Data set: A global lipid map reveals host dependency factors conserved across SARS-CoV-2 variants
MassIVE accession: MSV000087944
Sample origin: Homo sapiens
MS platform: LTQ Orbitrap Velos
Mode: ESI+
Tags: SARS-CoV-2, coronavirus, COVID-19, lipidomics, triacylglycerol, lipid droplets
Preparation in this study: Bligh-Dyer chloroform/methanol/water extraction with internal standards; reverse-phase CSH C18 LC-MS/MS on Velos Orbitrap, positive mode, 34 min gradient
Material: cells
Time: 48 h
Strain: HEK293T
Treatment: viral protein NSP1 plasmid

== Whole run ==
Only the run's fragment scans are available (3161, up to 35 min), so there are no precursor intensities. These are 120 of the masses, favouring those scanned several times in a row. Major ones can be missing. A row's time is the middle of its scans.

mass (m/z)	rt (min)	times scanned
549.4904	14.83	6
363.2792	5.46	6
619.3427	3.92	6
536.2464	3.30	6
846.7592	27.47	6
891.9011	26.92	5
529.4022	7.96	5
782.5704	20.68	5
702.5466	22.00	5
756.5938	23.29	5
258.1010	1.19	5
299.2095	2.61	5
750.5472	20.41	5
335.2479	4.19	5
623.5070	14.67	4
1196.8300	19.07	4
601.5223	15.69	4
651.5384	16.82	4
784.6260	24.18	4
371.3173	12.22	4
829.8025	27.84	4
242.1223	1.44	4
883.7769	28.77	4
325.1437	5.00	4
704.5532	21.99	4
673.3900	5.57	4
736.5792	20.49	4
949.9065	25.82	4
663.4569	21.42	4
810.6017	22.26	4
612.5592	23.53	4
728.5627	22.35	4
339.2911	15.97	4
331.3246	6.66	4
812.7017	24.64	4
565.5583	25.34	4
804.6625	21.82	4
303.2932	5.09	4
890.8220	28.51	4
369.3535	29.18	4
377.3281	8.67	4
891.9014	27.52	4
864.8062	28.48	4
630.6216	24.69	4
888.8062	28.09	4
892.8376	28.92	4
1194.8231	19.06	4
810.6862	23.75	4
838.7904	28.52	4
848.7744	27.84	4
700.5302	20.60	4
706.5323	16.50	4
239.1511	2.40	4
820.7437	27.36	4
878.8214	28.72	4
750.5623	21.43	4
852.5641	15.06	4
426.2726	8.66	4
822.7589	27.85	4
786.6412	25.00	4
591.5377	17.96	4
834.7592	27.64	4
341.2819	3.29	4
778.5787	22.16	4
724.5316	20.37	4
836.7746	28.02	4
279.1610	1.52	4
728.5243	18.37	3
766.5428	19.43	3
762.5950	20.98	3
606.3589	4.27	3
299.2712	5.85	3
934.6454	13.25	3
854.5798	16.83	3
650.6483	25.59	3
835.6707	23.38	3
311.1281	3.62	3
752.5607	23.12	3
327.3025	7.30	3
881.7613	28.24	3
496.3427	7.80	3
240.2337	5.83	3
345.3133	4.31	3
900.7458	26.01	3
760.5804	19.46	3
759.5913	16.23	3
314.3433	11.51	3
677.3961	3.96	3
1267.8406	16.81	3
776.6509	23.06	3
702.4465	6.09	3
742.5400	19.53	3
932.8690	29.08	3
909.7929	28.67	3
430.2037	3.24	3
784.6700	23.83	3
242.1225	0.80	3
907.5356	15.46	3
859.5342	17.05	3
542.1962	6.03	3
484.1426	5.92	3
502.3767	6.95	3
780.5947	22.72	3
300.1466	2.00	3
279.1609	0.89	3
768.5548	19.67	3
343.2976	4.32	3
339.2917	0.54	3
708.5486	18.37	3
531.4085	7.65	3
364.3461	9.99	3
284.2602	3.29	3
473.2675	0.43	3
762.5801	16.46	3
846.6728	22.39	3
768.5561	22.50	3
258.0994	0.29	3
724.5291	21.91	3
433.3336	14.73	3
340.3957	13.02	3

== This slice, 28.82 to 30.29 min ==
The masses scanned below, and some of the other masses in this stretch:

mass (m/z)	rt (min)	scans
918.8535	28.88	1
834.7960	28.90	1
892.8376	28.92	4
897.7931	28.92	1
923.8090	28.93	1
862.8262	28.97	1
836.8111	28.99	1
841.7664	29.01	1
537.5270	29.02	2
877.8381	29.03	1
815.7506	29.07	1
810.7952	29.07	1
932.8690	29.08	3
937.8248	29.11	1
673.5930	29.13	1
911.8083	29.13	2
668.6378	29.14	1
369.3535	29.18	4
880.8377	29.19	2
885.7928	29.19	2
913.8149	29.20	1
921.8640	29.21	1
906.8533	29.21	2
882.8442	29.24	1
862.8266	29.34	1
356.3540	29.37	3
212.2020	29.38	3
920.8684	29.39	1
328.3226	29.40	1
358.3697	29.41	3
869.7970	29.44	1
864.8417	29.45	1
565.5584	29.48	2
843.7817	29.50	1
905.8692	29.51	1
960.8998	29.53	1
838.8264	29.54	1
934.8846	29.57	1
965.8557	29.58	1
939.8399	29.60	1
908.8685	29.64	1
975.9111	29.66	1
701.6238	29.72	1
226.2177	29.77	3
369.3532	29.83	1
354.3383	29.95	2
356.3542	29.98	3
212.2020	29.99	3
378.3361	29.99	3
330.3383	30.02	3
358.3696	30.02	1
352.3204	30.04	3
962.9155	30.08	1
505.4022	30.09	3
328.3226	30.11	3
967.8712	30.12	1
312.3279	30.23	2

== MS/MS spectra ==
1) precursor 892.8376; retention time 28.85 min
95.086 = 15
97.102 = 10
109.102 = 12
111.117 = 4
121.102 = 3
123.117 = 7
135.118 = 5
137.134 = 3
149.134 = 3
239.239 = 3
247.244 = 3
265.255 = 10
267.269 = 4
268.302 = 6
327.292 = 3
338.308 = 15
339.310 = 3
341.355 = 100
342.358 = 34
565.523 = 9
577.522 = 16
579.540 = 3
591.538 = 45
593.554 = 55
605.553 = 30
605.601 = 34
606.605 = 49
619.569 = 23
triacylglycerol; TG 53:1; C56H106O6; [M+NH4]+. Sum composition; the individual chains are not resolved.

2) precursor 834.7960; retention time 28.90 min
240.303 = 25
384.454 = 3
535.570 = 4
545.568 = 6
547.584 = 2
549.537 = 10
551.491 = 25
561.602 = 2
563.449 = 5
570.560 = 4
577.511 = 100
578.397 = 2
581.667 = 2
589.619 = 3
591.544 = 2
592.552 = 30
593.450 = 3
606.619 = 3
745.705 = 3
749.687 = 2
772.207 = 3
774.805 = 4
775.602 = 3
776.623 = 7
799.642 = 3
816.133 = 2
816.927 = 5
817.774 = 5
Best ion formula, uncertain: C53H104NO5+.

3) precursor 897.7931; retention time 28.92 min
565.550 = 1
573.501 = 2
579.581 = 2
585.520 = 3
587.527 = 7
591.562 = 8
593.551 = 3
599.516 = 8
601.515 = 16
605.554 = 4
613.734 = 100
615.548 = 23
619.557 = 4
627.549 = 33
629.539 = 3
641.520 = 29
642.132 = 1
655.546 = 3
Elutes with scan 1, and together they fit one molecule, C56H106O6, as [M+NH4]+ there and [M+Na]+ here. The ion is then C56H106NaO6+.

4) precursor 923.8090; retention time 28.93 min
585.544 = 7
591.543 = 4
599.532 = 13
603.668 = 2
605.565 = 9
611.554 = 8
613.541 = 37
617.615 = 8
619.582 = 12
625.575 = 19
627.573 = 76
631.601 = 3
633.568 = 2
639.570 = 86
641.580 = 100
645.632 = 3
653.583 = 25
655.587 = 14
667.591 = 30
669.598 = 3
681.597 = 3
Ion formula C58H108NaO6+; adduct and structure open. Another ion of the same compound would help confirm this.

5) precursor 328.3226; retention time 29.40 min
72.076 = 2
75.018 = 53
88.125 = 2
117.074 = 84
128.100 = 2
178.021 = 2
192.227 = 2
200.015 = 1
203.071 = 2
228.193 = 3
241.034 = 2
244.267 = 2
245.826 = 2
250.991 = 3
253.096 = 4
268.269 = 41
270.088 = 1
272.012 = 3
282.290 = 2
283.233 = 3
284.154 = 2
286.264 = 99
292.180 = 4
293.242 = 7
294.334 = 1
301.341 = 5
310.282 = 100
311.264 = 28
Best ion formula, uncertain: C20H42NO2+. Much of the strong signal is not assigned to this ion.

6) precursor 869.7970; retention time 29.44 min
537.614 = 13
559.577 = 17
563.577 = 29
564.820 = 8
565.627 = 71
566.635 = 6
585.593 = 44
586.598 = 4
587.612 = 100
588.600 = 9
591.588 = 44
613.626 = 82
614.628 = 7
Best ion formula, uncertain: C55H106NaO5+. Another ion of the same compound would help confirm this.

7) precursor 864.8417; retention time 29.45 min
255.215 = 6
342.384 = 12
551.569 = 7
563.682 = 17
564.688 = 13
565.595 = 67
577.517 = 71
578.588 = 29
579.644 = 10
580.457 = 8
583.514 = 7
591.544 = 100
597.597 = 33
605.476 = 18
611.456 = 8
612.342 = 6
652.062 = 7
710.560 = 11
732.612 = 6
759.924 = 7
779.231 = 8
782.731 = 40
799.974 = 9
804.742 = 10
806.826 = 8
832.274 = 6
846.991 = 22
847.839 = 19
Best ion formula, uncertain: C55H110NO5+.

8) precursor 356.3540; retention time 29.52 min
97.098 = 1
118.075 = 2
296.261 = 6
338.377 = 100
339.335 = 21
Ion formula C22H46NO2+; adduct and structure open. Much of the strong signal is not assigned to this ion.

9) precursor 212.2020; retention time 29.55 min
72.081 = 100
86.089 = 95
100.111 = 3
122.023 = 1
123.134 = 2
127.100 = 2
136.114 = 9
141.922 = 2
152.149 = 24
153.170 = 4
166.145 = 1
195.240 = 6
Best ion formula, uncertain: C13H26NO+. A better scan would help confirm this. Much of the strong signal is not assigned to this ion.

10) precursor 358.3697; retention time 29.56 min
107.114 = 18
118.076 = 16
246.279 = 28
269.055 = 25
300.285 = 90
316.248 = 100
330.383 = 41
Best ion formula, uncertain: C22H48NO2+.

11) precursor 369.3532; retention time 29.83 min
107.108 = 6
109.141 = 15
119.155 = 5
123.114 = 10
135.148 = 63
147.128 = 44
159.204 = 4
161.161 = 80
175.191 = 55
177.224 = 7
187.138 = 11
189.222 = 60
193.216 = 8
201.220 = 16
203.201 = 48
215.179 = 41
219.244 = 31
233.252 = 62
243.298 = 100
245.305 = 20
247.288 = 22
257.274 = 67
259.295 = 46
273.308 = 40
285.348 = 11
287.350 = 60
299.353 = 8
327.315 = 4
Ion formula C27H45+; adduct and structure open. A better scan would help confirm this. Much of the strong signal is not assigned to this ion.

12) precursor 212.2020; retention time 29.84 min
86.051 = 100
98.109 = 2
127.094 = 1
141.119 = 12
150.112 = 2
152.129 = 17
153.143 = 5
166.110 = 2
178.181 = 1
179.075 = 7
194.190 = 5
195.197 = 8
Best ion formula, uncertain: C13H26NO+. Much of the strong signal is not assigned to this ion.

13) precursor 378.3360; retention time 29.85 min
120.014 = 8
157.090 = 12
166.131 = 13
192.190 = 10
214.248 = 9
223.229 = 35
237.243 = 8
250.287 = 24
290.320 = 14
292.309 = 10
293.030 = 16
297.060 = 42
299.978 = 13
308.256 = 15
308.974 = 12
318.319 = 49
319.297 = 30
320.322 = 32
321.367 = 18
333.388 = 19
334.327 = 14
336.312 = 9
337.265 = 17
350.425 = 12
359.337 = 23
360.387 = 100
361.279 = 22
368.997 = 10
Ion formula C22H45NNaO2+; adduct and structure open. Another ion of the same compound would help confirm this. Much of the strong signal is not assigned to this ion.

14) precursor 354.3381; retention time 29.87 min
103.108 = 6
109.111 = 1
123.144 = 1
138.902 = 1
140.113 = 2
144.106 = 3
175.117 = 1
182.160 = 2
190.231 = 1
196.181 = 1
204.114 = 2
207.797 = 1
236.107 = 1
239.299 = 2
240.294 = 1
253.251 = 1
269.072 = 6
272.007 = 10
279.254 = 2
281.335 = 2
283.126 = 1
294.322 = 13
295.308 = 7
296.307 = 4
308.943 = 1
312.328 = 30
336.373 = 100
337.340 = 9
Mass differences fit C2H2O to 312.328. Best ion formula, uncertain: C22H44NO2+. Much of the strong signal is not assigned to this ion.

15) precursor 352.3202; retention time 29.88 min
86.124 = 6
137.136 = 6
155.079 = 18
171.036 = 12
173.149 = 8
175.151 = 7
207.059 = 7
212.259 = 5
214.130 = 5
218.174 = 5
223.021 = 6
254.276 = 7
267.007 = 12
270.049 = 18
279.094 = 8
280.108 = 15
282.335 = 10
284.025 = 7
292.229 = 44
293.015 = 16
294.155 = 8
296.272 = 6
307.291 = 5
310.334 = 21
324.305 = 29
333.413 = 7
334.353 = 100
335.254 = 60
Ion formula C20H43NNaO2+; adduct and structure open. Another ion of the same compound would help confirm this. Much of the strong signal is not assigned to this ion.

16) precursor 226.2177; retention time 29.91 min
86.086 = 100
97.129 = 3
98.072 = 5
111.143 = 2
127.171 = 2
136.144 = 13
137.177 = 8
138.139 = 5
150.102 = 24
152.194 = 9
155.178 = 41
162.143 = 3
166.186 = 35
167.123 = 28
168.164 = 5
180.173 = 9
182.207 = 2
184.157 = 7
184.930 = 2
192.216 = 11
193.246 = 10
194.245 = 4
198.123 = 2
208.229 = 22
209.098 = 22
Best ion formula, uncertain: C14H28NO+. A better scan would help confirm this. Much of the strong signal is not assigned to this ion.

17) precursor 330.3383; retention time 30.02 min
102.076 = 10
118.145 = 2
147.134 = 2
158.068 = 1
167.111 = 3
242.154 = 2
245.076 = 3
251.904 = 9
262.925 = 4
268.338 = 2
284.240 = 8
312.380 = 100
Best ion formula, uncertain: C20H44NO2+. Much of the strong signal is not assigned to this ion.

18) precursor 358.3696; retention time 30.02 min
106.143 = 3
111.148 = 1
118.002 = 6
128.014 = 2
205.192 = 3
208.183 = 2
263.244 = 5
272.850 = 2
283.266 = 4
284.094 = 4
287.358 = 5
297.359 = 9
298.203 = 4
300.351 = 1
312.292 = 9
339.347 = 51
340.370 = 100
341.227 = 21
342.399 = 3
Best ion formula, uncertain: C22H48NO2+.

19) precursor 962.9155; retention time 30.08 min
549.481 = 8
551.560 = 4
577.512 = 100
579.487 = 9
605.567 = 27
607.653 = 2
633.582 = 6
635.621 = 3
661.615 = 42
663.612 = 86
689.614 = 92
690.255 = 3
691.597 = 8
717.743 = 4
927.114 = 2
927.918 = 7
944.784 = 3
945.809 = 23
Best ion formula, uncertain: C61H120NO6+. A better scan would help confirm this.

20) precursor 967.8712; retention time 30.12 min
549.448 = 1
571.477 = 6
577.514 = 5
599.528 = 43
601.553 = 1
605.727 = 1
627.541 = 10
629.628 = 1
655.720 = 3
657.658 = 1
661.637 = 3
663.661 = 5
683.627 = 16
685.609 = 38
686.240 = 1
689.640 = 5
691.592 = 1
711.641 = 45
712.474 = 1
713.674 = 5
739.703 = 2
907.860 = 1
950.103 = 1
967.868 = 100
Best ion formula, uncertain: C61H116NaO6+. Another ion of the same compound would help confirm this.

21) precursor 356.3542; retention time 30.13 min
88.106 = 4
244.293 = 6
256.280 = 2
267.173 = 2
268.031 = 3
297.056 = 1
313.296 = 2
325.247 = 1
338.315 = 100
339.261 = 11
Best ion formula, uncertain: C22H46NO2+.

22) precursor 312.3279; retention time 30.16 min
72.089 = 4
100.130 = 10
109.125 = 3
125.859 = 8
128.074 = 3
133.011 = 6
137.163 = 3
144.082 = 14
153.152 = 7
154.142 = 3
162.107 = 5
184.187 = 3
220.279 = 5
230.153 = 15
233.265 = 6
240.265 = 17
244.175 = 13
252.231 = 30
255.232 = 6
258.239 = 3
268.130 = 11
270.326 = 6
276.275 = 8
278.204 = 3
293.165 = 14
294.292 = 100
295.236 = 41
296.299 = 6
Best ion formula, uncertain: C20H42NO+. Much of the strong signal is not assigned to this ion.

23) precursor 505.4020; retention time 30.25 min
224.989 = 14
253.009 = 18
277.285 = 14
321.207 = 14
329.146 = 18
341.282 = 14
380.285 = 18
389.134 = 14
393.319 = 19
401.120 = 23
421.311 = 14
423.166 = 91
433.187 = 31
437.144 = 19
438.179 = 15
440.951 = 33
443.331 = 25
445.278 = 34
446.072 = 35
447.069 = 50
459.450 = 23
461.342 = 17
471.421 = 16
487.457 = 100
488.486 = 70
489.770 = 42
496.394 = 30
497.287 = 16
Best ion formula, uncertain: C30H53N2O4+. A better scan would help confirm this. Much of the strong signal is not assigned to this ion.

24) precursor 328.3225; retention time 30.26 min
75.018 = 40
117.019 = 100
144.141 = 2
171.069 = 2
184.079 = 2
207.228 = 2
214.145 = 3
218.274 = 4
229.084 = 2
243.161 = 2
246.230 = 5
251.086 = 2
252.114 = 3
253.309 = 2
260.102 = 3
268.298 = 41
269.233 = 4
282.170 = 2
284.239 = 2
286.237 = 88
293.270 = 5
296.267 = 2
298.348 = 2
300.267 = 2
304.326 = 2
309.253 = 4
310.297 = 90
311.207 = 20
Best ion formula, uncertain: C20H42NO2+. Much of the strong signal is not assigned to this ion.

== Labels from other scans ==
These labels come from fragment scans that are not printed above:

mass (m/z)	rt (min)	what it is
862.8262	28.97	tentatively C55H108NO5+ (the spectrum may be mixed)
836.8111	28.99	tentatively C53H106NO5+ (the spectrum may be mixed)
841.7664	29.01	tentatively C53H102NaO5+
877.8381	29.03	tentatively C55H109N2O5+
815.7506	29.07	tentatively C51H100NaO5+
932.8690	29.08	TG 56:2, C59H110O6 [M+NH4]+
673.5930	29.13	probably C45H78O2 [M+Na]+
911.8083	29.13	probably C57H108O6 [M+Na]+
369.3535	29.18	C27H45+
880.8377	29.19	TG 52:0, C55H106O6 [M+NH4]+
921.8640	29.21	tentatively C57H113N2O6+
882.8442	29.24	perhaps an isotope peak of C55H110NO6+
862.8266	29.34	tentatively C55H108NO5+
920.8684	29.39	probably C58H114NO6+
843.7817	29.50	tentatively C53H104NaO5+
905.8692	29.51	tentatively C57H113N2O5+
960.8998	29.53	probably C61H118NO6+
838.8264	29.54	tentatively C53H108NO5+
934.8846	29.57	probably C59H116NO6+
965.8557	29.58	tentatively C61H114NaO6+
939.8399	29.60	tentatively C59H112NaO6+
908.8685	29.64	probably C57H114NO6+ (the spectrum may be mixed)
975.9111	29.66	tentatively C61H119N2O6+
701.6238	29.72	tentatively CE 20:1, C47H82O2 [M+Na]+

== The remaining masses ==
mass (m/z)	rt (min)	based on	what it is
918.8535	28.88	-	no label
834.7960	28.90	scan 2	tentatively C53H104NO5+
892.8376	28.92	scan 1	TG 53:1, C56H106O6 [M+NH4]+
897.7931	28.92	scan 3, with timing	probably [M+Na]+ of the molecule that gives 892.8376 (TG 53:1)
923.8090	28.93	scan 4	probably C58H108NaO6+
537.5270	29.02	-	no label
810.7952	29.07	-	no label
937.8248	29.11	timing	probably [M+Na]+ of the molecule that gives 932.8690 (TG 56:2)
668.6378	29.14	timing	probably [M+NH4]+ of the molecule that gives 673.5930 (C45H78O2)
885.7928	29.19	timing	probably [M+Na]+ of the molecule that gives 880.8377 (TG 52:0)
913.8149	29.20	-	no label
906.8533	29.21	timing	probably [M+NH4]+ of the molecule that gives 911.8083 (C57H108O6)
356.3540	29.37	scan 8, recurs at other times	probably C22H46NO2+ (the spectrum may be mixed) (perhaps background, or a peak's tail)
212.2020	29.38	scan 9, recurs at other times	tentatively C13H26NO+ (the spectrum may be mixed) (perhaps background, or a peak's tail)
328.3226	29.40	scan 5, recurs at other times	tentatively C20H42NO2+ (the spectrum may be mixed) (perhaps background, or a peak's tail)
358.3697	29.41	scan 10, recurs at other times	tentatively C22H48NO2+ (perhaps background, or a peak's tail)
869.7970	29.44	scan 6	tentatively C55H106NaO5+
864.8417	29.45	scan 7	tentatively C55H110NO5+
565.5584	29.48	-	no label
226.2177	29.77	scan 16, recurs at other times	tentatively C14H28NO+ (the spectrum may be mixed) (perhaps background, or a peak's tail)
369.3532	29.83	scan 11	probably C27H45+ (the spectrum may be mixed)
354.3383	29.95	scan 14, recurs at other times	tentatively C22H44NO2+ (the spectrum may be mixed) (perhaps background, or a peak's tail)
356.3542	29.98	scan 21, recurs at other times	tentatively C22H46NO2+ (perhaps background, or a peak's tail)
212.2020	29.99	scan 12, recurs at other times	tentatively C13H26NO+ (the spectrum may be mixed) (perhaps background, or a peak's tail)
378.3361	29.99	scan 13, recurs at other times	probably C22H45NNaO2+ (the spectrum may be mixed) (perhaps background, or a peak's tail)
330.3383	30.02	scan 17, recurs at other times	tentatively C20H44NO2+ (the spectrum may be mixed) (perhaps background, or a peak's tail)
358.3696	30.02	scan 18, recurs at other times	tentatively C22H48NO2+ (perhaps background, or a peak's tail)
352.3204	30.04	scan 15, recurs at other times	probably C20H43NNaO2+ (the spectrum may be mixed) (perhaps background, or a peak's tail)
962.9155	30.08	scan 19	tentatively C61H120NO6+
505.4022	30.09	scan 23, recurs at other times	tentatively C30H53N2O4+ (the spectrum may be mixed) (perhaps background, or a peak's tail)
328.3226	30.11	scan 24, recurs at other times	tentatively C20H42NO2+ (the spectrum may be mixed) (perhaps background, or a peak's tail)
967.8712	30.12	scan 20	tentatively C61H116NaO6+
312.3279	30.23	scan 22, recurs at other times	tentatively C20H42NO+ (the spectrum may be mixed) (perhaps background, or a peak's tail)

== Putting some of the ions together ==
- At 28.92 min, 2 masses probably come from one molecule, TG 53:1 (C56H106O6): 892.8376 [M+NH4]+ and 897.7931 [M+Na]+.
- At 29.08 min, 2 masses probably come from one molecule, TG 56:2 (C59H110O6): 932.8690 [M+NH4]+ and 937.8248 [M+Na]+.
- At 29.13 min, 2 masses probably come from one molecule, C45H78O2: 673.5930 [M+Na]+ and 668.6378 [M+NH4]+.
- At 29.13 min, 2 masses probably come from one molecule, C57H108O6: 911.8083 [M+Na]+ and 906.8533 [M+NH4]+.
- At 29.19 min, 2 masses probably come from one molecule, TG 52:0 (C55H106O6): 880.8377 [M+NH4]+ and 885.7928 [M+Na]+.